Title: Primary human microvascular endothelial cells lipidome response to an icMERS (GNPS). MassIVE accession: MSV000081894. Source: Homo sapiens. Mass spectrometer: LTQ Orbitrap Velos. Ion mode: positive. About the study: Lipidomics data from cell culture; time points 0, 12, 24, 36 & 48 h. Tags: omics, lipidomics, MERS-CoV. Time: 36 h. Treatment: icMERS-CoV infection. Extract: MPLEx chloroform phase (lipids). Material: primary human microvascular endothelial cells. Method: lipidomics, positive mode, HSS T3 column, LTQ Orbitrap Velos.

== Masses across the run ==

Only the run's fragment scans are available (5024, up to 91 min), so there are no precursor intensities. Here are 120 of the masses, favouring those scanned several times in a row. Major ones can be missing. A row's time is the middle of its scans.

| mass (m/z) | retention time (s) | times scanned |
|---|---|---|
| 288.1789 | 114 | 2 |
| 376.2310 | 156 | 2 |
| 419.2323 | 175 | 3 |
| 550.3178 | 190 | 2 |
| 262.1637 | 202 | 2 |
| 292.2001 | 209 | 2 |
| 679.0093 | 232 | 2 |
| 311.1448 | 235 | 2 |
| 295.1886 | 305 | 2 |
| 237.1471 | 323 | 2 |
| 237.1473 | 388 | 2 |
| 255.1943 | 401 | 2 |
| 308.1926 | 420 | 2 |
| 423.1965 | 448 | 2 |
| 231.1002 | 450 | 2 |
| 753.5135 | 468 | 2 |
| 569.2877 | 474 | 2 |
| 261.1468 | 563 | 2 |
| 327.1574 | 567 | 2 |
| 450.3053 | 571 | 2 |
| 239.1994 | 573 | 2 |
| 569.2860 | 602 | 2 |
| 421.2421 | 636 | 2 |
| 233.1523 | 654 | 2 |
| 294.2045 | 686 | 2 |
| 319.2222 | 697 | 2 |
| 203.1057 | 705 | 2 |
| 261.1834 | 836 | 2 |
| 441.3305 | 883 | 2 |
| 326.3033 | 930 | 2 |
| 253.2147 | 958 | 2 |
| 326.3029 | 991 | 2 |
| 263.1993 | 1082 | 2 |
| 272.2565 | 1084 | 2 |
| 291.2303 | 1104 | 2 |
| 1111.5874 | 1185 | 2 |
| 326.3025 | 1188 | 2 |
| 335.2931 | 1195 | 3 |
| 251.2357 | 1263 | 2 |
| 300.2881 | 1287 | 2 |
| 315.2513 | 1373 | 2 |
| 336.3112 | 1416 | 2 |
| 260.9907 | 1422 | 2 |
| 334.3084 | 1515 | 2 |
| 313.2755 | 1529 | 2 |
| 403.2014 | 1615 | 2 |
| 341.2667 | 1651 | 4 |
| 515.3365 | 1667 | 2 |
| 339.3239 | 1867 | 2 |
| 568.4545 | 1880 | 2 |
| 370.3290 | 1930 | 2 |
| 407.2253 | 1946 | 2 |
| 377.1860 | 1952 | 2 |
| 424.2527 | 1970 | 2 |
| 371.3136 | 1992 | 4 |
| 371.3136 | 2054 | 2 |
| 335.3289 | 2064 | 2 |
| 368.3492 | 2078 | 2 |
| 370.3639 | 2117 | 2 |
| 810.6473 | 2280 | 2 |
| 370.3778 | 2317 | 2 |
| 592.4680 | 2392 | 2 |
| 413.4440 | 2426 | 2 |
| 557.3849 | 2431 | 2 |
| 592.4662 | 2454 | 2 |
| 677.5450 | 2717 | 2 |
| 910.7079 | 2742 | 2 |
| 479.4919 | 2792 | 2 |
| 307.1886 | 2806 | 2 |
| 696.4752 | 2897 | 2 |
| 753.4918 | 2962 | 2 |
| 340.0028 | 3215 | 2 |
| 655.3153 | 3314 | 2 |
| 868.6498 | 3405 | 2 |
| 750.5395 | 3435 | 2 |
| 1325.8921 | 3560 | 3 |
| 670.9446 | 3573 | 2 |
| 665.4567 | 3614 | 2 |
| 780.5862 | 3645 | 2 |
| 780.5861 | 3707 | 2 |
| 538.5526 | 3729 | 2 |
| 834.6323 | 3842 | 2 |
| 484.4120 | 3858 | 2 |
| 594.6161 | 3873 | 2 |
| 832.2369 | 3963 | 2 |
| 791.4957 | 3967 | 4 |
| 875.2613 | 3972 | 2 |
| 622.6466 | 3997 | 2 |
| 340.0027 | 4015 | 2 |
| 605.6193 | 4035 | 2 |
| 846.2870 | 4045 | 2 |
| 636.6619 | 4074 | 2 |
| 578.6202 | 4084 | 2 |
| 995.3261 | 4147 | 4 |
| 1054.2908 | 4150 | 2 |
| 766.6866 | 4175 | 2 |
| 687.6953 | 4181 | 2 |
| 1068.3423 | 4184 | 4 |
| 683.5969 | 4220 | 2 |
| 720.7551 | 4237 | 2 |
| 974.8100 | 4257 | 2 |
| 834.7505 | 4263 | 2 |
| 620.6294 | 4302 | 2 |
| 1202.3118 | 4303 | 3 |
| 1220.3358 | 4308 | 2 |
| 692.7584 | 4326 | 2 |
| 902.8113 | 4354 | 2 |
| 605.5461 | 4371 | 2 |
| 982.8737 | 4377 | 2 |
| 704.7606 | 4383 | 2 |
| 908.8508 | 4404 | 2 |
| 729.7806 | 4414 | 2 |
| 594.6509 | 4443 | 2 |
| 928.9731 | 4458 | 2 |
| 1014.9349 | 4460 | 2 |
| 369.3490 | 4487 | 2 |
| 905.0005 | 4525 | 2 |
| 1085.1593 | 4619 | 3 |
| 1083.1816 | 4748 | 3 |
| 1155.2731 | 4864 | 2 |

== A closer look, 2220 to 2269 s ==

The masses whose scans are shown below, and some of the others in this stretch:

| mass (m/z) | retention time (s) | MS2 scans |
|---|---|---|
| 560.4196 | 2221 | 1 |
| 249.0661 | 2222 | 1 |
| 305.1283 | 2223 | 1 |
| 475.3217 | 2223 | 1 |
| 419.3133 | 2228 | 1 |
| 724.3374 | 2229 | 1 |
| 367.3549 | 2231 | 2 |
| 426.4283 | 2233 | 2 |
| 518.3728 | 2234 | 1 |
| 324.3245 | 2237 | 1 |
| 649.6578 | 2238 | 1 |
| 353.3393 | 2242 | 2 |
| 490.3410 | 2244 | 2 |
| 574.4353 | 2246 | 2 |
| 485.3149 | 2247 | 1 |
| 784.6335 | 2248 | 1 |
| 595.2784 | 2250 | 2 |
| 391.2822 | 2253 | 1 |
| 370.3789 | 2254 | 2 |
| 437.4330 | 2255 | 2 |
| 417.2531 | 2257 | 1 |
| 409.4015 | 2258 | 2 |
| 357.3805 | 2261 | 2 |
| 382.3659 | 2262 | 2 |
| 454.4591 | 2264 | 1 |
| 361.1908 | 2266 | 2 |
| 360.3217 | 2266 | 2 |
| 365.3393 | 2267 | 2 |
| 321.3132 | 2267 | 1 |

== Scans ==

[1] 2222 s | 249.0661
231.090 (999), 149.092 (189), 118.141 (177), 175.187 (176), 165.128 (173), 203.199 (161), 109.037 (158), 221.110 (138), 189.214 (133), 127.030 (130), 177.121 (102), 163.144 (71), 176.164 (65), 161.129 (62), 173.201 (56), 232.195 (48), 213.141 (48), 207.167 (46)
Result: Fragments with one fitting formula: 149.092 C5H13N2O3+.

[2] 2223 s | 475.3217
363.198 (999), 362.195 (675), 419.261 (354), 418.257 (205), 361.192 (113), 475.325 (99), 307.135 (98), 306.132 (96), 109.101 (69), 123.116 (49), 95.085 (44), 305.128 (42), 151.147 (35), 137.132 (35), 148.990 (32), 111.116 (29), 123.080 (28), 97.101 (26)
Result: Precursor loses C4H8 to 419.261. Fragments with one fitting formula: 109.101 C8H13+.

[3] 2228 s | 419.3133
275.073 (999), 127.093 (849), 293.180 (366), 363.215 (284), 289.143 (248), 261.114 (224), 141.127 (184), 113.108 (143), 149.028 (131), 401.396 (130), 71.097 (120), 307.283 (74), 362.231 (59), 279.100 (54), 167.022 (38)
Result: Ion formula probably C26H43O4+. This scan alone may not settle the call. Much of the strong signal is not assigned to this ion.

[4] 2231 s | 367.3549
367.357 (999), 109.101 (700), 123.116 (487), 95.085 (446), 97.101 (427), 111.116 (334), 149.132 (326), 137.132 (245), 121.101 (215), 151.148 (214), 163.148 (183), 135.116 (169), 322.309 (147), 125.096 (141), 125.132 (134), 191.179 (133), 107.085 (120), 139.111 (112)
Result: Composition C24H47O2+; not identified further.
Peak formulas, by exact mass: 95.085 C7H11+ | 97.101 C7H13+ | 107.085 C8H11+ | 109.101 C8H13+ | 111.116 C8H15+ | 121.101 C9H13+ | 123.116 C9H15+ | 125.096 C8H13O+ | 125.132 C9H17+ | 135.116 C10H15+ | 137.132 C10H17+ | 139.111 C9H15O+ | 149.132 C11H17+ | 151.148 C11H19+ | 163.148 C12H19+ | 191.179 C14H23+ | 367.357 C24H47O2+ precursor

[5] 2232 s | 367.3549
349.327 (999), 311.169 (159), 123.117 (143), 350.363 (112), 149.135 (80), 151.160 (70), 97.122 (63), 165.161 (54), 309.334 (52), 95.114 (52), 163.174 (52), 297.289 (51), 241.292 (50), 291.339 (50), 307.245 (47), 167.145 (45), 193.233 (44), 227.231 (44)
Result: Ion formula probably C24H47O2+. Much of the strong signal is not assigned to this ion.

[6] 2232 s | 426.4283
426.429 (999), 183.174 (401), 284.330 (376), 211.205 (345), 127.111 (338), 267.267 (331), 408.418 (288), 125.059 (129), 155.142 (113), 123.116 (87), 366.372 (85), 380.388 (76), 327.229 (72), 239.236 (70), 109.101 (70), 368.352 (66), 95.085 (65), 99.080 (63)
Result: Composition C27H56NO2+; not identified further.
Peak formulas, by exact mass: 95.085 C7H11+ | 99.080 C6H11O+ | 109.101 C8H13+ | 123.116 C9H15+ | 127.111 C8H15O+ | 155.142 C10H19O+ | 183.174 C12H23O+ | 211.205 C14H27O+ | 239.236 C16H31O+ (C11H25NO lost) | 267.267 C18H35O+ (C9H21NO lost) | 284.330 C19H42N+ (C8H14O2 lost) | 366.372 C24H48NO+ (C3H8O lost) | 368.352 C23H46NO2+ (C4H10 lost) | 380.388 C25H50NO+ (C2H6O lost) | 408.418 C27H54NO+ (H2O lost) | 426.429 C27H56NO2+ precursor

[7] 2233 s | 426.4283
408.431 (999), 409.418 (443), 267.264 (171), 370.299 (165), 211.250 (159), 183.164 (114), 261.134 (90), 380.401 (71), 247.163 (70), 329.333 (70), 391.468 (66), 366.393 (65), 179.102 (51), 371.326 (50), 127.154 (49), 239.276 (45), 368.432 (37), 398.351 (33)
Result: Composition C27H56NO2+; not identified further. This scan alone may not settle the call. Much of the strong signal is not assigned to this ion.

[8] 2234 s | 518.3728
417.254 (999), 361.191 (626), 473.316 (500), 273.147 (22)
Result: Precursor loses C2H7N to 473.316. Tentative formulas, best first: C31H53NO3P+ 0.25.

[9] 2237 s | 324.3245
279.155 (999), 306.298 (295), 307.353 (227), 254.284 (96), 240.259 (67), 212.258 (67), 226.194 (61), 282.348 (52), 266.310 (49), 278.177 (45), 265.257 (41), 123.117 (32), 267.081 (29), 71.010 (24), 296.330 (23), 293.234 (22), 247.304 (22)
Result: Ion formula probably C21H42NO+. This scan alone may not settle the call.

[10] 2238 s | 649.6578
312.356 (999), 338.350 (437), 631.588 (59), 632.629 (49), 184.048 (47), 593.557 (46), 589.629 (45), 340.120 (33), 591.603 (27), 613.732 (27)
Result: Ion formula probably C42H85N2O2+. This scan alone may not settle the call. Much of the strong signal is not assigned to this ion.

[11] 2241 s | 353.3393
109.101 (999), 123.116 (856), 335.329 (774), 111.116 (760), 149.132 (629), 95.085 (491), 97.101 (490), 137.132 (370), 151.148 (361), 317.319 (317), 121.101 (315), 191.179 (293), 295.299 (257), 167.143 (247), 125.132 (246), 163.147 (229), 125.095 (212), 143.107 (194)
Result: Ion C23H45O2+, likely [M+H]+ of C23H44O2; structure open.
Peak formulas, by exact mass: 95.085 C7H11+ | 97.101 C7H13+ | 109.101 C8H13+ | 111.116 C8H15+ | 121.101 C9H13+ | 123.116 C9H15+ | 125.095 C8H13O+ | 125.132 C9H17+ | 137.132 C10H17+ | 143.107 C8H15O2+ | 149.132 C11H17+ | 151.148 C11H19+ | 163.147 C12H19+ | 167.143 C11H19O+ (C12H26O lost) | 191.179 C14H23+ | 295.299 C20H39O+ (C3H6O lost) | 317.319 C23H41+ (2 H2O lost) | 335.329 C23H43O+ (H2O lost)

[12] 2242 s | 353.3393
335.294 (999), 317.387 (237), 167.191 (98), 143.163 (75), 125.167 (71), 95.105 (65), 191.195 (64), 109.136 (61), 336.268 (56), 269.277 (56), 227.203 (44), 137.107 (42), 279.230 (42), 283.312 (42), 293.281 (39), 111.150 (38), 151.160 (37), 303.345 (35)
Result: Composition C23H45O2+; not identified further. This scan alone may not settle the call. Much of the strong signal is not assigned to this ion.

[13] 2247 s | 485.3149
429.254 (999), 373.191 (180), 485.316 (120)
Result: Ion formula probably C30H46O3P+. Likely class: Benzene and substituted derivatives.
Peak formulas, by exact mass: 373.191 C22H30O3P+ (C8H16 lost) | 429.254 C26H38O3P+ (C4H8 lost) | 485.316 C30H46O3P+ precursor

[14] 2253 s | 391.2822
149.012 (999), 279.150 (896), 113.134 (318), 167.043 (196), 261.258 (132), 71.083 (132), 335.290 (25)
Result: Ion formula probably C24H39O4+. Much of the strong signal is not assigned to this ion.

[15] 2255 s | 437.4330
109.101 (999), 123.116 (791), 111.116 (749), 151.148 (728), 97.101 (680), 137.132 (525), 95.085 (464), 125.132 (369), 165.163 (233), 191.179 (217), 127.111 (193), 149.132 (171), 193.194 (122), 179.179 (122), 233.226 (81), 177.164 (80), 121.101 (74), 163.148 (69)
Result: Composition C29H57O2+; not identified further.
Peak formulas, by exact mass: 95.085 C7H11+ | 97.101 C7H13+ | 109.101 C8H13+ | 111.116 C8H15+ | 121.101 C9H13+ | 123.116 C9H15+ | 125.132 C9H17+ | 127.111 C8H15O+ | 137.132 C10H17+ | 149.132 C11H17+ | 151.148 C11H19+ | 163.148 C12H19+ | 165.163 C12H21+ | 177.164 C13H21+ | 179.179 C13H23+ | 191.179 C14H23+ | 193.194 C14H25+ | 233.226 C17H29+

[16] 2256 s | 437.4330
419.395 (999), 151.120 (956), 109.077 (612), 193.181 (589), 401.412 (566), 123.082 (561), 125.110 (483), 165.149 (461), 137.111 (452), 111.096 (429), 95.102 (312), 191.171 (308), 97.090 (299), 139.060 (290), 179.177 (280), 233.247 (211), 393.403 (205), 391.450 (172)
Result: Composition C29H57O2+; not identified further. This scan alone may not settle the call. Much of the strong signal is not assigned to this ion.

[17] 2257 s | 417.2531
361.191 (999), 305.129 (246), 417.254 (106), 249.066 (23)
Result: Ion C25H38O3P+, likely [M+H]+ of C25H37O3P; structure open. Likely class: Benzene and substituted derivatives.
Peak formulas, by exact mass: 305.129 C17H22O3P+ (C8H16 lost) | 361.191 C21H30O3P+ (C4H8 lost) | 417.254 C25H38O3P+ precursor
Possible structures for C25H37O3P [M+H]+ (probability): 8% CC(C)(C)c1ccc(OP(C)(=O)Oc2ccc(C(C)(C)C)cc2C(C)(C)C)cc1 (in silico) | 5% Cc1ccc(OP(O)Oc2ccc(C(C)(C)C)cc2C(C)(C)C)c(C(C)(C)C)c1 | 4% Cc1cc(C(C)(C)C)ccc1OP(O)Oc1ccc(C(C)(C)C)cc1C(C)(C)C | 83% none of these

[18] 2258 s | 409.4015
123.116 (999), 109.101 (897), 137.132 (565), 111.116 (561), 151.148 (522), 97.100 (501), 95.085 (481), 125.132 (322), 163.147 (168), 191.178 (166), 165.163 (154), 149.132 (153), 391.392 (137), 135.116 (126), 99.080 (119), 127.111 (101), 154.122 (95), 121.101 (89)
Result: Ion C27H53O2+, likely [M+H]+ of C27H52O2; structure open.
Peak formulas, by exact mass: 95.085 C7H11+ | 97.100 C7H13+ | 99.080 C6H11O+ | 109.101 C8H13+ | 111.116 C8H15+ | 121.101 C9H13+ | 123.116 C9H15+ | 125.132 C9H17+ | 127.111 C8H15O+ | 135.116 C10H15+ | 137.132 C10H17+ | 149.132 C11H17+ | 151.148 C11H19+ | 163.147 C12H19+ | 165.163 C12H21+ | 191.178 C14H23+ | 391.392 C27H51O+ (H2O lost)

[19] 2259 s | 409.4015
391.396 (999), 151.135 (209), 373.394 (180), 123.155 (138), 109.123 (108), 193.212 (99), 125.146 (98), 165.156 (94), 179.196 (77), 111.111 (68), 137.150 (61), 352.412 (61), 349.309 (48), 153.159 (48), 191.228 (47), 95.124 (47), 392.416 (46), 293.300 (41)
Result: Composition C27H53O2+; not identified further. This scan alone may not settle the call.

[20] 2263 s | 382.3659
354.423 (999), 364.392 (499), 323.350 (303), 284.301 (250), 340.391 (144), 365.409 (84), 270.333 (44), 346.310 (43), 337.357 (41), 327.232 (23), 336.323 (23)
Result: Composition C24H48NO2+; not identified further. This scan alone may not settle the call. Much of the strong signal is not assigned to this ion.

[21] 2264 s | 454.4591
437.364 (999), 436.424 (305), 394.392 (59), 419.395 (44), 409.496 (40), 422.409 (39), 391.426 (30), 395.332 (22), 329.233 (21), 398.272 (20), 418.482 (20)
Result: Ion formula probably C29H60NO2+. This ion alone may not settle the call. Much of the strong signal is not assigned to this ion.

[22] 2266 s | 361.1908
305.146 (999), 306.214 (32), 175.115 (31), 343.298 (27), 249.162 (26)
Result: Ion formula probably C21H30O3P+. This scan alone may not settle the call.

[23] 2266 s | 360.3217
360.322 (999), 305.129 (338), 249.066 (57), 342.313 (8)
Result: Ion formula probably C22H43NNaO+. This ion alone may not settle the call.

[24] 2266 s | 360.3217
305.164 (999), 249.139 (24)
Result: Composition C22H43NNaO+; not identified further. This ion alone may not settle the call. Much of the strong signal is not assigned to this ion.

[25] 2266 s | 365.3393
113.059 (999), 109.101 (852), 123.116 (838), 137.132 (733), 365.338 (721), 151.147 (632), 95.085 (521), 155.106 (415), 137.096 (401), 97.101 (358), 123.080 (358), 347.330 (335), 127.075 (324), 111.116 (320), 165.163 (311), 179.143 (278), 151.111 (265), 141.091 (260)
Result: Composition C24H45O2+; not identified further.
Peak formulas, by exact mass: 95.085 C7H11+ | 97.101 C7H13+ | 109.101 C8H13+ | 111.116 C8H15+ | 113.059 C6H9O2+ | 123.080 C8H11O+ | 123.116 C9H15+ | 127.075 C7H11O2+ | 137.096 C9H13O+ | 137.132 C10H17+ | 141.091 C8H13O2+ | 151.111 C10H15O+ | 151.147 C11H19+ | 155.106 C9H15O2+ | 165.163 C12H21+ | 179.143 C12H19O+ (C12H26O lost) | 347.330 C24H43O+ (H2O lost) | 365.338 C24H45O2+ precursor

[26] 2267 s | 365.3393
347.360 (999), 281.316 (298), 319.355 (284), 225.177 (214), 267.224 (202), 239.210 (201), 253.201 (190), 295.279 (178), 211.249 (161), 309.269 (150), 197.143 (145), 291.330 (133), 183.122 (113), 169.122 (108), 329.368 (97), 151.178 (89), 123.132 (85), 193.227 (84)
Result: Composition C24H45O2+; not identified further. This scan alone may not settle the call. Much of the strong signal is not assigned to this ion.

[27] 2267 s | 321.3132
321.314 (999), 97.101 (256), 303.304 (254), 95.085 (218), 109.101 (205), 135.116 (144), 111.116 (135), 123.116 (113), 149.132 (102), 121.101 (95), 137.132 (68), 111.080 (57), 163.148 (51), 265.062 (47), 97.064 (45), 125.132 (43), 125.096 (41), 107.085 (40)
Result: Level 3: related to the [M+H-H2O]+ ion of Lactobacillic acid, CCCCCCC1CC1CCCCCCCCCC(=O)O, with +C3H6 (+42.0470 Da). That gives C22H41O+.
Peak formulas, by exact mass: 95.085 C7H11+ | 97.064 C6H9O+ | 97.101 C7H13+ | 107.085 C8H11+ | 109.101 C8H13+ | 111.080 C7H11O+ | 111.116 C8H15+ | 121.101 C9H13+ | 123.116 C9H15+ (C13H26O lost) | 125.096 C8H13O+ (C14H28 lost) | 125.132 C9H17+ (C13H24O lost) | 135.116 C10H15+ (C12H26O lost) | 137.132 C10H17+ (C12H24O lost) | 149.132 C11H17+ (C11H24O lost) | 163.148 C12H19+ (C10H22O lost) | 303.304 C22H39+ (H2O lost) | 321.314 C22H41O+ precursor

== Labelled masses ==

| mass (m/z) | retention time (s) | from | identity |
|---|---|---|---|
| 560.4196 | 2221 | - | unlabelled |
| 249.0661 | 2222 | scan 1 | unlabelled |
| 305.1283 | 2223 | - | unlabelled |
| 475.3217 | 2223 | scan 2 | unlabelled |
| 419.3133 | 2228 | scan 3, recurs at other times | tentatively C26H43O4+ (the spectrum may be mixed) (perhaps background, or a peak's tail) |
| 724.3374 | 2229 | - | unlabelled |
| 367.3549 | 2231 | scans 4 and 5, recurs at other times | C24H47O2+ (perhaps background, or a peak's tail) |
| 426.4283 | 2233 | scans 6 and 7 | C27H56NO2+ |
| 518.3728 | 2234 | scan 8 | unlabelled |
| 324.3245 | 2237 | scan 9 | tentatively C21H42NO+ |
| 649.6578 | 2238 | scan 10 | tentatively C42H85N2O2+ (the spectrum may be mixed) |
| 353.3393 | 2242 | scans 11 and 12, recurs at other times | probably C23H44O2 [M+H]+ (perhaps background, or a peak's tail) |
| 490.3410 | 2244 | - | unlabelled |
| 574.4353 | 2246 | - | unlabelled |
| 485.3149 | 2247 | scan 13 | tentatively C30H46O3P+ |
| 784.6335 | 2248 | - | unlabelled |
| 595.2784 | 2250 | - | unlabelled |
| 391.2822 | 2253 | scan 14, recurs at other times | tentatively C24H39O4+ (the spectrum may be mixed) (perhaps background, or a peak's tail) |
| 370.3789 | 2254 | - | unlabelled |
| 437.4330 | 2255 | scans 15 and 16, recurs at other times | C29H57O2+ (perhaps background, or a peak's tail) |
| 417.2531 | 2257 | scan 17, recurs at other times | probably C25H37O3P [M+H]+ (perhaps background, or a peak's tail) |
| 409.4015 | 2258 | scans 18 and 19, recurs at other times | probably C27H52O2 [M+H]+ (perhaps background, or a peak's tail) |
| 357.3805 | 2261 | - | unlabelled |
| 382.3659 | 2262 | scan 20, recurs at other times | probably C24H48NO2+ (the spectrum may be mixed) (perhaps background, or a peak's tail) |
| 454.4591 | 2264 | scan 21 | tentatively C29H60NO2+ (the spectrum may be mixed) |
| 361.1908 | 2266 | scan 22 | tentatively C21H30O3P+ |
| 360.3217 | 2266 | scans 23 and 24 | tentatively C22H43NNaO+ |
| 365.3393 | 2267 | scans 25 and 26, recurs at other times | C24H45O2+ (perhaps background, or a peak's tail) |
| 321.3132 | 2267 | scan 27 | C22H41O+ |